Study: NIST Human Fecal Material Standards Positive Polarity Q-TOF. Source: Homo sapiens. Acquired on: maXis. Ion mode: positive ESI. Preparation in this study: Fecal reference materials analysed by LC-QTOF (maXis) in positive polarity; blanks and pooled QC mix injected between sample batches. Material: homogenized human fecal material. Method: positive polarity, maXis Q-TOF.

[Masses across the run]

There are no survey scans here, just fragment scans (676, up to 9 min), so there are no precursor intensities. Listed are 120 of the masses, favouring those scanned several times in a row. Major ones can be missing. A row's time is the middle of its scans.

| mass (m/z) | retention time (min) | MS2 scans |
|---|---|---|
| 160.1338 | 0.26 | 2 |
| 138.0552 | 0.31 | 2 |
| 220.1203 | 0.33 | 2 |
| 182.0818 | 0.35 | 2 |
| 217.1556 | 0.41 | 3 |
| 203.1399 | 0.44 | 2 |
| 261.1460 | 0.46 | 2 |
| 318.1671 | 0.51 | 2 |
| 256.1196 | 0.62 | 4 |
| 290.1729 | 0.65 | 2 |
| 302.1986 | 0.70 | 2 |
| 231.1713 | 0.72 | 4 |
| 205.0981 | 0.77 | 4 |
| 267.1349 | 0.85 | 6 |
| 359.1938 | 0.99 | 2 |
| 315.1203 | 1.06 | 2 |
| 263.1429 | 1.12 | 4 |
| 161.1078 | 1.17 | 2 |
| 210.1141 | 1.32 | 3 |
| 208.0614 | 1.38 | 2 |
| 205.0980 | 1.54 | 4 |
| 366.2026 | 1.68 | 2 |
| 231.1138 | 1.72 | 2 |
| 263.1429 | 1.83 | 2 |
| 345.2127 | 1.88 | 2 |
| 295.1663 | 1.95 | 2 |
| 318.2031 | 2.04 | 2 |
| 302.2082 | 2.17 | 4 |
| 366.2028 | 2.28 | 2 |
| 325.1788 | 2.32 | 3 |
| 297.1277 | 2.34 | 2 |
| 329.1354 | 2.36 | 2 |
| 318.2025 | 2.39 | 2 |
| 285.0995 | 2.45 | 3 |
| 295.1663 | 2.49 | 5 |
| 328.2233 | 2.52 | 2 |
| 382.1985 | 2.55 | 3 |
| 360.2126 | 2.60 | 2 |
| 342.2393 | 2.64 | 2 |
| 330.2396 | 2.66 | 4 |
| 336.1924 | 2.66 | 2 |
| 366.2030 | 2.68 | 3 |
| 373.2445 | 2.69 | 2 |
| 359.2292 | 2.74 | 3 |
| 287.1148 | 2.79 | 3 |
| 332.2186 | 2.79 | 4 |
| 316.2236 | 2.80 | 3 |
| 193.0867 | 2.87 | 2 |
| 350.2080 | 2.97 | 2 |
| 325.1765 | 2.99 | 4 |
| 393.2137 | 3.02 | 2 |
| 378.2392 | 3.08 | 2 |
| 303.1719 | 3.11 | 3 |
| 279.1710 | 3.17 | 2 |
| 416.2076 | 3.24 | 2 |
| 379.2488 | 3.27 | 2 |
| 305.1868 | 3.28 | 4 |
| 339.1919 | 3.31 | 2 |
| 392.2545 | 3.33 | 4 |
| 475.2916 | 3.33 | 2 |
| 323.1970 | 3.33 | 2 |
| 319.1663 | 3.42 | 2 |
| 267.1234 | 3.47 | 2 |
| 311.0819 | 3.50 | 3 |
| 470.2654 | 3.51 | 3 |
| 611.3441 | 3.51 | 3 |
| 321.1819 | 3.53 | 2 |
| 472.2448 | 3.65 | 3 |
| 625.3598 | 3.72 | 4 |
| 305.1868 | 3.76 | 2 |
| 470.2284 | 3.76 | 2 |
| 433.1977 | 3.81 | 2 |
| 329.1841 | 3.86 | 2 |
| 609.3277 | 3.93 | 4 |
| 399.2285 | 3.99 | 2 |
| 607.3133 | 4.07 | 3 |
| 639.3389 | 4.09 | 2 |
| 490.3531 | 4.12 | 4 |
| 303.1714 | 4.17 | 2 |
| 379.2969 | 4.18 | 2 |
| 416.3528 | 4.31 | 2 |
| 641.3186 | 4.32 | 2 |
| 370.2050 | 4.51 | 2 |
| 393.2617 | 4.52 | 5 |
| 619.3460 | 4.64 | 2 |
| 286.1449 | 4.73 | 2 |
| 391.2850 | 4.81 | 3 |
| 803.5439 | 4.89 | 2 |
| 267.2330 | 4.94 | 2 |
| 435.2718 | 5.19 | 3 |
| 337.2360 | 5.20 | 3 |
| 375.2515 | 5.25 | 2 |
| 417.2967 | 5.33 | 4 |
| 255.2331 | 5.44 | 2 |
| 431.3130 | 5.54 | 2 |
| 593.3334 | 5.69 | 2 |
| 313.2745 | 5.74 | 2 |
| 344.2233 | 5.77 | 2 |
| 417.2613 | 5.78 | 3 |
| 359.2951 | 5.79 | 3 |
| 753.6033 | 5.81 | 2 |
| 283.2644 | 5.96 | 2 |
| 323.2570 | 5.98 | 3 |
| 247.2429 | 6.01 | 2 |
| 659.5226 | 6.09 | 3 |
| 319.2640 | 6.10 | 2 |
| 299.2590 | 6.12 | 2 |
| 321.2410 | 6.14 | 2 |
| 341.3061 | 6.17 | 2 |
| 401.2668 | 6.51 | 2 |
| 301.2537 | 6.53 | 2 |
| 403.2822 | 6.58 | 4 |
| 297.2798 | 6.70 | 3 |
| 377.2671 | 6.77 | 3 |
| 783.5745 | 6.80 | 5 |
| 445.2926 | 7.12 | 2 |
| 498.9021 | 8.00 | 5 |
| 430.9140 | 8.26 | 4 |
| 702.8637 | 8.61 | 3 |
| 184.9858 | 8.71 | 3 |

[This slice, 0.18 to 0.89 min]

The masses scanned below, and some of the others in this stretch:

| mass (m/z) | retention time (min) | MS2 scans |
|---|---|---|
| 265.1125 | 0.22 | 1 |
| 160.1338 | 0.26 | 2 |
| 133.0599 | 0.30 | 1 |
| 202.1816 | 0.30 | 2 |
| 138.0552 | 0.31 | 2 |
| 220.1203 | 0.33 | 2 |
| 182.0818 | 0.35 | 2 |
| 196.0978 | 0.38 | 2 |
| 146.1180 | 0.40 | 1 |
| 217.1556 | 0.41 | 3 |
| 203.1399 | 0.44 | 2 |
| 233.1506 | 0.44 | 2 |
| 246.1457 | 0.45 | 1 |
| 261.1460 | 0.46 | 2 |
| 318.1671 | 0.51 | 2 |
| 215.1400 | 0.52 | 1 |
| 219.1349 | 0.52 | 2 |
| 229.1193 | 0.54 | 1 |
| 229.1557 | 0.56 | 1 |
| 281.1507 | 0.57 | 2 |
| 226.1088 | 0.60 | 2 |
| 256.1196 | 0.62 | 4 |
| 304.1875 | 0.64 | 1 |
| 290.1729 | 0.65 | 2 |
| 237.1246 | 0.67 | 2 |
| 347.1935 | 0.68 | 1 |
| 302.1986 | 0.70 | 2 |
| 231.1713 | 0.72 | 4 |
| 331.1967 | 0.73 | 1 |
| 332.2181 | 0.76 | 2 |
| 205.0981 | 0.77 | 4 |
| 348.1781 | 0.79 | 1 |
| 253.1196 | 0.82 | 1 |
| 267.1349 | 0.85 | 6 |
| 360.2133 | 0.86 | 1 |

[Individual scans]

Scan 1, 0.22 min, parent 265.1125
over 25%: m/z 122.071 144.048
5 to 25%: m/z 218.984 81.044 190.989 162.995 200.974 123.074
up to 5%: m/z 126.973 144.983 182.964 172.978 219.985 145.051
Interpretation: Ion formula C12H17N4OS+; adduct and structure open. Likely class: Diazines.
Fragment ions: 144.048 C6H10NOS+ | 122.071 C6H8N3+ | 81.044 C4H5N2+

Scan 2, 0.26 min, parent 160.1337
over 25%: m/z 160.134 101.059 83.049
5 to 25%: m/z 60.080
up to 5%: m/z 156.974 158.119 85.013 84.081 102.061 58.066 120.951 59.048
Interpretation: Ion formula C8H18NO2+; adduct and structure open.
Fragment ions: 160.134 precursor | 101.059 C5H9O2+ loss of C3H9N | 84.081 C5H10N+ loss of C3H8O2 | 83.049 C5H7O+ | 59.048 C3H7O+ | 58.066 C3H8N+

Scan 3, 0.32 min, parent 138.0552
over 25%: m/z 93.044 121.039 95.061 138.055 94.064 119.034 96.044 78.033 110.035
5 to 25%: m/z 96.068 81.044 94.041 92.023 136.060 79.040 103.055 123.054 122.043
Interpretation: Ion formula probably C7H8NO2+. A better scan would help confirm this. Some main peaks are unassigned, so the spectrum may be mixed.

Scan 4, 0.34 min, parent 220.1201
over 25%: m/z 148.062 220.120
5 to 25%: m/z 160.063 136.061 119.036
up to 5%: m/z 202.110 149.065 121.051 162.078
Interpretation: Ion formula C10H14N5O+; adduct and structure open. Likely class: Imidazopyrimidines.
Fragment ions: 220.120 precursor | 202.110 C10H12N5+ loss of H2O | 160.063 C7H6N5+ loss of C3H8O | 148.062 C6H6N5+ loss of C4H8O | 136.061 C5H6N5+ loss of C5H8O | 119.036 C5H3N4+

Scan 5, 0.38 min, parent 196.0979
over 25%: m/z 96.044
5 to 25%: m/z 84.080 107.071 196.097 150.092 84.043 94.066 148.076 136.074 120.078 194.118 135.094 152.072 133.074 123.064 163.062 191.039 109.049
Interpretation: C10H14NO3+; most likely C10H13NO3 as [M+H]+. No structure assigned.
Fragment ions: 150.092 C9H12NO+ loss of CH2O2 | 148.076 C9H10NO+ loss of CH4O2 | 107.071 C4H11O3+ loss of C6H3N | 96.044 C5H6NO+ | 94.066 C6H8N+ | 84.080 C5H10N+

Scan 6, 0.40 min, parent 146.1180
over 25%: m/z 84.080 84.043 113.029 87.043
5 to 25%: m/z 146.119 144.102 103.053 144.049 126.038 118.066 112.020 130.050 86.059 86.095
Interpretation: Ion formula probably C7H16NO2+. A better scan would help confirm this.
Fragment ions: 146.119 precursor | 87.043 C4H7O2+ loss of C3H9N | 84.080 C5H10N+ loss of C2H6O2

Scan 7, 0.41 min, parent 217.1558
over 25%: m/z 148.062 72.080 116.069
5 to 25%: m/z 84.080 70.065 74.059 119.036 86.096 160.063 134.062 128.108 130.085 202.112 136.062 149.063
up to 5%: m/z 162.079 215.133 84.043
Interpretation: C10H21N2O3+; most likely C10H20N2O3 as [M+H]+. No structure assigned. Likely class: Carboxylic acids and derivatives.
Fragment ions: 130.085 C6H12NO2+ loss of C4H9NO | 128.108 C7H14NO+ loss of C3H7NO2 | 86.096 C5H12N+ | 84.080 C5H10N+ | 74.059 C3H8NO+ | 72.080 C4H10N+ | 70.065 C4H8N+

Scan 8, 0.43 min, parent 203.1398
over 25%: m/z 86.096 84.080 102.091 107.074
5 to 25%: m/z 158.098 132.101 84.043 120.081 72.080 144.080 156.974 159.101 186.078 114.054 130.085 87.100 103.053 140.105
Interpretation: Ion formula C9H19N2O3+; adduct and structure open.
Fragment ions: 159.101 C8H15O3+ loss of CH4N2 | 130.085 C6H12NO2+ loss of C3H7NO | 120.081 C8H10N+ | 114.054 C5H8NO2+ loss of C4H11NO | 107.074 C7H9N+• | 102.091 C5H12NO+ | 86.096 C5H12N+ | 84.080 C5H10N+ | 72.080 C4H10N+

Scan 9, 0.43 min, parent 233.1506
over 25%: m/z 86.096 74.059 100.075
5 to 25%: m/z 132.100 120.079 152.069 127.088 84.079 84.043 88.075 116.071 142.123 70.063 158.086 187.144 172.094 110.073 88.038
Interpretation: C10H21N2O4+; most likely C10H20N2O4 as [M+H]+. No structure assigned. Likely class: Carboxylic acids and derivatives.
Fragment ions: 187.144 C9H19N2O2+ loss of CH2O2 | 142.123 C8H16NO+ loss of C2H5NO3 | 116.071 C5H10NO2+ | 100.075 C5H10NO+ | 88.075 C4H10NO+ | 86.096 C5H12N+ | 74.059 C3H8NO+

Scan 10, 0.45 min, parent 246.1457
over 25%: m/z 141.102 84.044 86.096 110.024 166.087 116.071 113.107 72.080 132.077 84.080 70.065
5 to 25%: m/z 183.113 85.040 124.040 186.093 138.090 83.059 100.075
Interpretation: Tentatively Asn-Leu, CC(C)CC(NC(=O)C(N)CC(N)=O)C(=O)O or a related isomer (C10H19N3O4, [M+H]+). Likely class: Carboxylic acids and derivatives.
Fragment ions: 183.113 C9H15N2O2+ loss of CH5NO2 | 166.087 C9H12NO2+ | 141.102 C7H13N2O+ | 138.090 C8H12NO+ | 132.077 C4H10N3O2+ | 124.040 C6H6NO2+ | 116.071 C5H10NO2+ | 113.107 C6H13N2+ | 110.024 C5H4NO2+ | 100.075 C5H10NO+ | 86.096 C5H12N+ | 85.040 C3H5N2O+ | 84.080 C5H10N+ | 84.044 C4H6NO+ | 83.059 C4H7N2+ | 72.080 C4H10N+ | 70.065 C4H8N+

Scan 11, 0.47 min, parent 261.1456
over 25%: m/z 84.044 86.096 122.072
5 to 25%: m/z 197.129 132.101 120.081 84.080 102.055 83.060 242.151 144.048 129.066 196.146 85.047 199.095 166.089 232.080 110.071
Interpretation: C11H21N2O5+; most likely C11H20N2O5 as [M+H]+. No structure assigned. Likely class: Carboxylic acids and derivatives.
Fragment ions: 197.129 C10H17N2O2+ loss of CH2O2 + H2O | 132.101 C6H14NO2+ | 129.066 C5H9N2O2+ | 122.072 C8H10O+• | 120.081 C8H10N+ | 102.055 C4H8NO2+ | 86.096 C5H12N+ | 84.044 C4H6NO+ | 83.060 C4H7N2+
Chance of each structure for C11H20N2O5 [M+H]+: 50% Glu-Leu, CC(C)CC(NC(=O)C(N)CCC(=O)O)C(=O)O | 4% glutamylisoleucine, CCC(C)C(NC(=O)C(N)CCC(=O)O)C(=O)O | 46% other

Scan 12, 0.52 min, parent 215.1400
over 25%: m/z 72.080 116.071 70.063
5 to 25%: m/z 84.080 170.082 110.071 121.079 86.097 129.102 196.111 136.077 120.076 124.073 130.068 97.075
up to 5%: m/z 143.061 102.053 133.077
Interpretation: Comes out with scan 9, and the two masses fit one molecule, C10H20N2O4, as [M+H]+ there and [M+H-H2O]+ here. So this ion is probably C10H19N2O3+.
Fragment ions: 170.082 C8H12NO3+ loss of C2H7N | 129.102 C6H13N2O+ loss of C4H6O2 | 116.071 C5H10NO2+ loss of C5H9NO | 86.097 C5H12N+ | 84.080 C5H10N+ | 72.080 C4H10N+

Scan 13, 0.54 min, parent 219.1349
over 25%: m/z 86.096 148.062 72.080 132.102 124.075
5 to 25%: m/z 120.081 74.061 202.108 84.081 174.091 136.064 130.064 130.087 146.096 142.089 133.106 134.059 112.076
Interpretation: C9H19N2O4+; most likely C9H18N2O4 as [M+H]+. No structure assigned. Likely class: Carboxylic acids and derivatives.
Fragment ions: 202.108 C9H16NO4+ loss of NH3 | 136.064 C7H8N2O+• | 132.102 C6H14NO2+ loss of C3H5NO2 | 130.087 C6H12NO2+ loss of C3H7NO2 | 120.081 C8H10N+ | 112.076 C6H10NO+ | 86.096 C5H12N+ | 84.081 C5H10N+ | 74.061 C3H8NO+

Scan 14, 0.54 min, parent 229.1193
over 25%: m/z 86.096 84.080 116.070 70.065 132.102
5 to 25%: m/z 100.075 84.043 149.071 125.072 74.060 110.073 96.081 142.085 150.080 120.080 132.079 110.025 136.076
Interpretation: Ion formula probably C10H17N2O4+.
Fragment ions: 149.071 C8H9N2O+ | 142.085 C7H12NO2+ loss of C3H5NO2 | 136.076 C8H10NO+ loss of C2H7NO3 | 132.102 C6H14NO2+ loss of C4H3NO2 | 125.072 C6H9N2O+ | 120.080 C8H10N+ | 116.070 C5H10NO2+ | 100.075 C5H10NO+ | 96.081 C6H10N+ | 86.096 C5H12N+ | 84.080 C5H10N+ | 74.060 C3H8NO+ | 70.065 C4H8N+

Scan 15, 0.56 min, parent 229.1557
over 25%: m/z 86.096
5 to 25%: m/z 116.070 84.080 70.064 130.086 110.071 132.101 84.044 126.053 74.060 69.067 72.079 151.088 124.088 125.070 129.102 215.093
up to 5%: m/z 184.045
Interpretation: Ion formula C11H21N2O3+; adduct and structure open. Likely class: Carboxylic acids and derivatives.
Fragment ions: 132.101 C6H14NO2+ loss of C5H7NO | 130.086 C6H12NO2+ loss of C5H9NO | 129.102 C6H13N2O+ | 125.070 C6H9N2O+ | 116.070 C5H10NO2+ | 86.096 C5H12N+ | 84.080 C5H10N+ | 84.044 C4H6NO+ | 74.060 C3H8NO+

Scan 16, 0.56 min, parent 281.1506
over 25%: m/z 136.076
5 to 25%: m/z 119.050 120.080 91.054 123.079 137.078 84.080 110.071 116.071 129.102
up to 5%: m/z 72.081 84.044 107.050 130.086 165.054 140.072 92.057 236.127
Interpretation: Tentatively Tyrosyl-Valine, CC(C)C(NC(=O)C(N)Cc1ccc(O)cc1)C(=O)O or a related isomer (C14H20N2O4, [M+H]+). Likely class: Carboxylic acids and derivatives.
Fragment ions: 136.076 C8H10NO+ | 130.086 C6H12NO2+ | 129.102 C6H13N2O+ | 120.080 C8H10N+ | 119.050 C8H7O+ | 116.071 C5H10NO2+ | 107.050 C7H7O+ | 91.054 C7H7+ | 84.080 C5H10N+ | 84.044 C4H6NO+ | 72.081 C4H10N+

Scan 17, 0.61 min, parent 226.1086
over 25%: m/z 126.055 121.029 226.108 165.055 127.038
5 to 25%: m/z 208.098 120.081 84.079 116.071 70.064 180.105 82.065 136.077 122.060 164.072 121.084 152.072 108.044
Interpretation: C11H16NO4+; most likely C11H15NO4 as [M+H]+. No structure assigned.
Fragment ions: 226.108 precursor | 208.098 C11H14NO3+ loss of H2O | 165.055 C9H9O3+ loss of C2H7NO | 152.072 C8H10NO2+ loss of C3H6O2 | 127.038 C6H7O3+ loss of C5H9NO | 126.055 C6H8NO2+ | 122.060 C7H8NO+ | 121.029 C7H5O2+ | 120.081 C8H10N+ | 116.071 C5H10NO2+ | 108.044 C6H6NO+ | 82.065 C5H8N+ | 70.064 C4H8N+

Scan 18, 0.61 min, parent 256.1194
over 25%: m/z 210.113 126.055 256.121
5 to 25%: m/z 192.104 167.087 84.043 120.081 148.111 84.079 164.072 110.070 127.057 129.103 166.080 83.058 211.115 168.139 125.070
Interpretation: Neutral losses: CH2O2 to 210.113, CH2O2 + H2O to 192.104. Candidate ion formulas, none certain: C12H18NO5+, score 0.73. Top candidate: [M+H]+ of C12H17NO5. If C12H18NO5+: peaks explained: 210.113 C11H16NO3+, 168.139 C10H18NO+, 164.072 C9H10NO2+, 126.055 C6H8NO2+, 120.081 C8H10N+. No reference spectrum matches.

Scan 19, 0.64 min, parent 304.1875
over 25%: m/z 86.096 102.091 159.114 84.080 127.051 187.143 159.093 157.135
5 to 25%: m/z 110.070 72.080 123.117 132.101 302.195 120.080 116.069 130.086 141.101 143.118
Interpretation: C13H26N3O5+; most likely C13H25N3O5 as [M+H]+. No structure assigned.
Fragment ions: 187.143 C9H19N2O2+ | 159.114 C7H15N2O2+ | 159.093 C10H11N2+ | 143.118 C7H15N2O+ | 132.101 C6H14NO2+ | 130.086 C6H12NO2+ | 127.051 C5H7N2O2+ | 123.117 C9H15+ | 120.080 C8H10N+ | 102.091 C5H12NO+ | 86.096 C5H12N+ | 84.080 C5H10N+ | 72.080 C4H10N+

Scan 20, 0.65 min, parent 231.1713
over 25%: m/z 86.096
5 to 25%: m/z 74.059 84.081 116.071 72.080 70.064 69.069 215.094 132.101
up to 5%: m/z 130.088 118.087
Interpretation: C11H23N2O3+; most likely C11H22N2O3 as [M+H]+. No structure assigned. Likely class: Carboxylic acids and derivatives. A better scan would help confirm this.
Fragment ions: 116.071 C5H10NO2+ | 86.096 C5H12N+ | 84.081 C5H10N+ | 72.080 C4H10N+

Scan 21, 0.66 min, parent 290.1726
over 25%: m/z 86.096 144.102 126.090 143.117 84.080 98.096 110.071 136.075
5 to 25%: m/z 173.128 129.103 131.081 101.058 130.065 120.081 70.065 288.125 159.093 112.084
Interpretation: C12H24N3O5+; most likely C12H23N3O5 as [M+H]+. No structure assigned.
Fragment ions: 173.128 C8H17N2O2+ | 144.102 C7H14NO2+ | 130.065 C9H8N+ | 129.103 C6H13N2O+ | 120.081 C8H10N+ | 110.071 C5H8N3+ | 98.096 C6H12N+ | 86.096 C5H12N+ | 84.080 C5H10N+ | 70.065 C4H8N+

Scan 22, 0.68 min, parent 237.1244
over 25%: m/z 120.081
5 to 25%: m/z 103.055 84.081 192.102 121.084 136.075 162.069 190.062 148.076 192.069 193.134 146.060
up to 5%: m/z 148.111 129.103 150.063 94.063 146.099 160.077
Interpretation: C12H17N2O3+; most likely C12H16N2O3 as [M+H]+. No structure assigned. Likely class: Carboxylic acids and derivatives.
Fragment ions: 193.134 C11H17N2O+ loss of CO2 | 192.102 C11H14NO2+ loss of CH3NO | 148.076 C9H10NO+ loss of C3H7NO2 | 146.060 C9H8NO+ loss of C3H9NO2 | 136.075 C8H10NO+ | 129.103 C6H13N2O+ | 120.081 C8H10N+ | 103.055 C8H7+ | 84.081 C5H10N+
Chance of each structure for C12H16N2O3 [M+H]+: 9% beta-Ala-Phe, NCCC(=O)NC(Cc1ccccc1)C(=O)O | 4% N-hydroxy-3-phenyl-2-(propanoylamino)propanamide, CCC(=O)NC(Cc1ccccc1)C(=O)NO | 87% other

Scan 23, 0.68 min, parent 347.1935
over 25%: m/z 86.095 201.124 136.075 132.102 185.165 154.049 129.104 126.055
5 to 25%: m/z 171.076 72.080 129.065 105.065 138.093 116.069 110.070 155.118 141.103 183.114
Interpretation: Ion formula probably C14H27N4O6+.
Fragment ions: 201.124 C9H17N2O3+ | 185.165 C10H21N2O+ | 171.076 C7H11N2O3+ | 155.118 C8H15N2O+ | 154.049 C5H6N4O2+• | 141.103 C7H13N2O+ | 136.075 C8H10NO+ | 132.102 C6H14NO2+ | 129.065 C5H9N2O2+ | 126.055 C6H8NO2+ | 110.070 C5H8N3+ | 72.080 C4H10N+

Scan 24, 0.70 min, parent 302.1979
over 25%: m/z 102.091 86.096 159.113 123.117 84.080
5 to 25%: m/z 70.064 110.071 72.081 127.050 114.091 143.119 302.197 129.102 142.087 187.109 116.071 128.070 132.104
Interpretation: Ion formula probably C15H28NO5+. A better scan would help confirm this.
Fragment ions: 302.197 precursor | 142.087 C7H12NO2+ | 128.070 C6H10NO2+ | 123.117 C9H15+ | 116.071 C5H10NO2+ | 114.091 C6H12NO+ | 102.091 C5H12NO+ | 86.096 C5H12N+ | 72.081 C4H10N+
Chance of each structure for C15H27NO5 [M+H]+: 10% CCON1C(C)(C)CC(OC(=O)CCC(=O)O)CC1(C)C | 4% CC1(C)CC(OC(=O)CCC(=O)O)CC(C)(C)N1CCO | 3% CC(CC=O)CN(C(=O)OC(C)(C)C)C(=O)OC(C)(C)C | 83% other

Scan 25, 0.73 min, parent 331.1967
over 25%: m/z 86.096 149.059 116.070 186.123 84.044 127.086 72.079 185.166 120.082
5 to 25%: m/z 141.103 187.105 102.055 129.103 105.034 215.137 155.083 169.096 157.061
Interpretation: C14H27N4O5+; most likely C14H26N4O5 as [M+H]+. No structure assigned. A better scan would help confirm this.
Fragment ions: 186.123 C8H16N3O2+ | 185.166 C10H21N2O+ | 157.061 C6H9N2O3+ | 149.059 C9H9O2+ | 141.103 C7H13N2O+ | 127.086 C6H11N2O+ | 120.082 C8H10N+ | 116.070 C5H10NO2+ | 105.034 C7H5O+ | 102.055 C4H8NO2+ | 86.096 C5H12N+ | 84.044 C4H6NO+

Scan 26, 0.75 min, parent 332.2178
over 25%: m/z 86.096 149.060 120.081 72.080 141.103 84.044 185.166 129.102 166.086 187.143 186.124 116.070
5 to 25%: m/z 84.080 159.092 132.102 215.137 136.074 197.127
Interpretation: Ion formula probably C15H30N3O5+. A better scan would help confirm this.
Fragment ions: 187.143 C9H19N2O2+ | 186.124 C8H16N3O2+ | 185.166 C10H21N2O+ | 166.086 C9H12NO2+ | 159.092 C10H11N2+ | 149.060 C9H9O2+ | 141.103 C7H13N2O+ | 132.102 C6H14NO2+ | 129.102 C6H13N2O+ | 120.081 C8H10N+ | 116.070 C5H10NO2+ | 86.096 C5H12N+ | 84.044 C4H6NO+ | 72.080 C4H10N+
Chance of each structure for C15H29N3O5 [M+H]+: 11% Leu-Val-Thr, CC(C)CC(N)C(=O)NC(C(=O)NC(C(=O)O)C(C)O)C(C)C | 9% Ile-Ser-Ile, CCC(C)C(N)C(=O)NC(CO)C(=O)NC(C(=O)O)C(C)CC | 8% Leu-Thr-Val, CC(C)CC(N)C(=O)NC(C(=O)NC(C(=O)O)C(C)C)C(C)O | 4% Ile-Val-Thr, CCC(C)C(N)C(=O)NC(C(=O)NC(C(=O)O)C(C)O)C(C)C | 68% other

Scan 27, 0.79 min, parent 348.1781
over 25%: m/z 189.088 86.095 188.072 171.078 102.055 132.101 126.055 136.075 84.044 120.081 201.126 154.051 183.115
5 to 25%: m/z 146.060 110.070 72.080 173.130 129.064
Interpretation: C14H26N3O7+; most likely C14H25N3O7 as [M+H]+. No structure assigned.
Fragment ions: 201.126 C12H15N3+• | 189.088 C7H13N2O4+ | 188.072 C11H10NO2+ | 173.130 C8H17N2O2+ | 171.078 C7H11N2O3+ | 146.060 C9H8NO+ | 136.075 C8H10NO+ | 132.101 C6H14NO2+ | 126.055 C6H8NO2+ | 120.081 C8H10N+ | 102.055 C4H8NO2+ | 84.044 C4H6NO+ | 72.080 C4H10N+
Chance of each structure for C14H25N3O7 [M+H]+: 15% Ser-Glu-Ile, CCC(C)C(NC(=O)C(CCC(=O)O)NC(=O)C(N)CO)C(=O)O | 7% Ser-Glu-Leu, CC(C)CC(NC(=O)C(CCC(=O)O)NC(=O)C(N)CO)C(=O)O | 78% other

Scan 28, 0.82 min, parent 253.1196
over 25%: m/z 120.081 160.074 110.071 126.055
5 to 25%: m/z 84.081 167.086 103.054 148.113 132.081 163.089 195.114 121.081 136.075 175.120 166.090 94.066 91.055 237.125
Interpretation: Tentatively Ser-phe, NC(CO)C(=O)NC(Cc1ccccc1)C(=O)O or a related isomer (C12H16N2O4, [M+H]+). A better scan would help confirm this.
Fragment ions: 148.113 C10H14N+ | 136.075 C8H10NO+ | 132.081 C9H10N+ | 126.055 C6H8NO2+ | 120.081 C8H10N+ | 103.054 C8H7+ | 94.066 C6H8N+ | 91.055 C7H7+ | 84.081 C5H10N+
Chance of each structure for C12H16N2O4 [M+H]+: 9% Ser-phe, NC(CO)C(=O)NC(Cc1ccccc1)C(=O)O | 3% H-Phe-Ser-OH, NC(Cc1ccccc1)C(=O)NC(CO)C(=O)O | 88% other

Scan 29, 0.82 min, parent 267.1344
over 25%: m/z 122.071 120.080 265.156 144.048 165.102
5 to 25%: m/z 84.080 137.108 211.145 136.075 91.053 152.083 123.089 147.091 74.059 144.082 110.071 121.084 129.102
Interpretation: Ion formula probably C13H19N2O4+. Some main peaks are unassigned, so the spectrum may be mixed.

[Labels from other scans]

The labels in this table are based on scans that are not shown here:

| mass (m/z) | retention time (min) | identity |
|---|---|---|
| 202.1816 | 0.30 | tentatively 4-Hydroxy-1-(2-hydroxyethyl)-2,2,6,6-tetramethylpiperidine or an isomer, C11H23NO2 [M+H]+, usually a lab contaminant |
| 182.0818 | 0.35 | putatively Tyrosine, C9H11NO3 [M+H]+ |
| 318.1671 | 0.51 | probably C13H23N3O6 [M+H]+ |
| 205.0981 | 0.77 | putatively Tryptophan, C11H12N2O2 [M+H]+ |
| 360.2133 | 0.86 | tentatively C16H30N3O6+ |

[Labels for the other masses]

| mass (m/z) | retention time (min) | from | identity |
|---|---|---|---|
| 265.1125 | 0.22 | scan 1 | C12H17N4OS+ |
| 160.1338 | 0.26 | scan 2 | C8H18NO2+ |
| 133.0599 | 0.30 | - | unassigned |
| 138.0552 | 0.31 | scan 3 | tentatively C7H8NO2+ (the spectrum may be mixed) |
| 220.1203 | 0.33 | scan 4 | C10H14N5O+ |
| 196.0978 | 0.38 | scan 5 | probably C10H13NO3 [M+H]+ |
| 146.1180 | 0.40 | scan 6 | tentatively C7H16NO2+ |
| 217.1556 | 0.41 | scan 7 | probably C10H20N2O3 [M+H]+ |
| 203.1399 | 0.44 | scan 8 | C9H19N2O3+ |
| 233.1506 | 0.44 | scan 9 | probably C10H20N2O4 [M+H]+ |
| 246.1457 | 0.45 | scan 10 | tentatively Asn-Leu or an isomer, C10H19N3O4 [M+H]+ |
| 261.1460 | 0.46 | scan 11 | probably C11H20N2O5 [M+H]+ |
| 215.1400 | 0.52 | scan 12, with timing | probably [M+H-H2O]+ of the molecule that gives 233.1506 (C10H20N2O4) |
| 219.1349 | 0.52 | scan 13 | probably C9H18N2O4 [M+H]+ |
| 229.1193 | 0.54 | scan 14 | tentatively C10H17N2O4+ |
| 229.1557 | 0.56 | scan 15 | C11H21N2O3+ |
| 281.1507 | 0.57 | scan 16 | tentatively Tyrosyl-Valine or an isomer, C14H20N2O4 [M+H]+ |
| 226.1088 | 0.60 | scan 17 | probably C11H15NO4 [M+H]+ |
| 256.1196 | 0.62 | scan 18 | unassigned |
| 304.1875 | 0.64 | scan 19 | probably C13H25N3O5 [M+H]+ |
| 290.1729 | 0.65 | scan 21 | probably C12H23N3O5 [M+H]+ |
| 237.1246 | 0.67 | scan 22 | probably C12H16N2O3 [M+H]+ |
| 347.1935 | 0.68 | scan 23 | tentatively C14H27N4O6+ |
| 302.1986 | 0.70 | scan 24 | tentatively C15H28NO5+ |
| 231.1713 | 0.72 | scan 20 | probably C11H22N2O3 [M+H]+ |
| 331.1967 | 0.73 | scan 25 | probably C14H26N4O5 [M+H]+ |
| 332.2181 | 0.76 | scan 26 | tentatively C15H30N3O5+ |
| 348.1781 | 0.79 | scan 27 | probably C14H25N3O7 [M+H]+ |
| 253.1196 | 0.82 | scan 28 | tentatively Ser-phe or an isomer, C12H16N2O4 [M+H]+ |
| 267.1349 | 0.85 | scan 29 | tentatively C13H19N2O4+ (the spectrum may be mixed) |

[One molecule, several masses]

- At 0.44 min, 2 masses probably come from one molecule, C10H20N2O4: 233.1506 [M+H]+ and 215.1400 [M+H-H2O]+.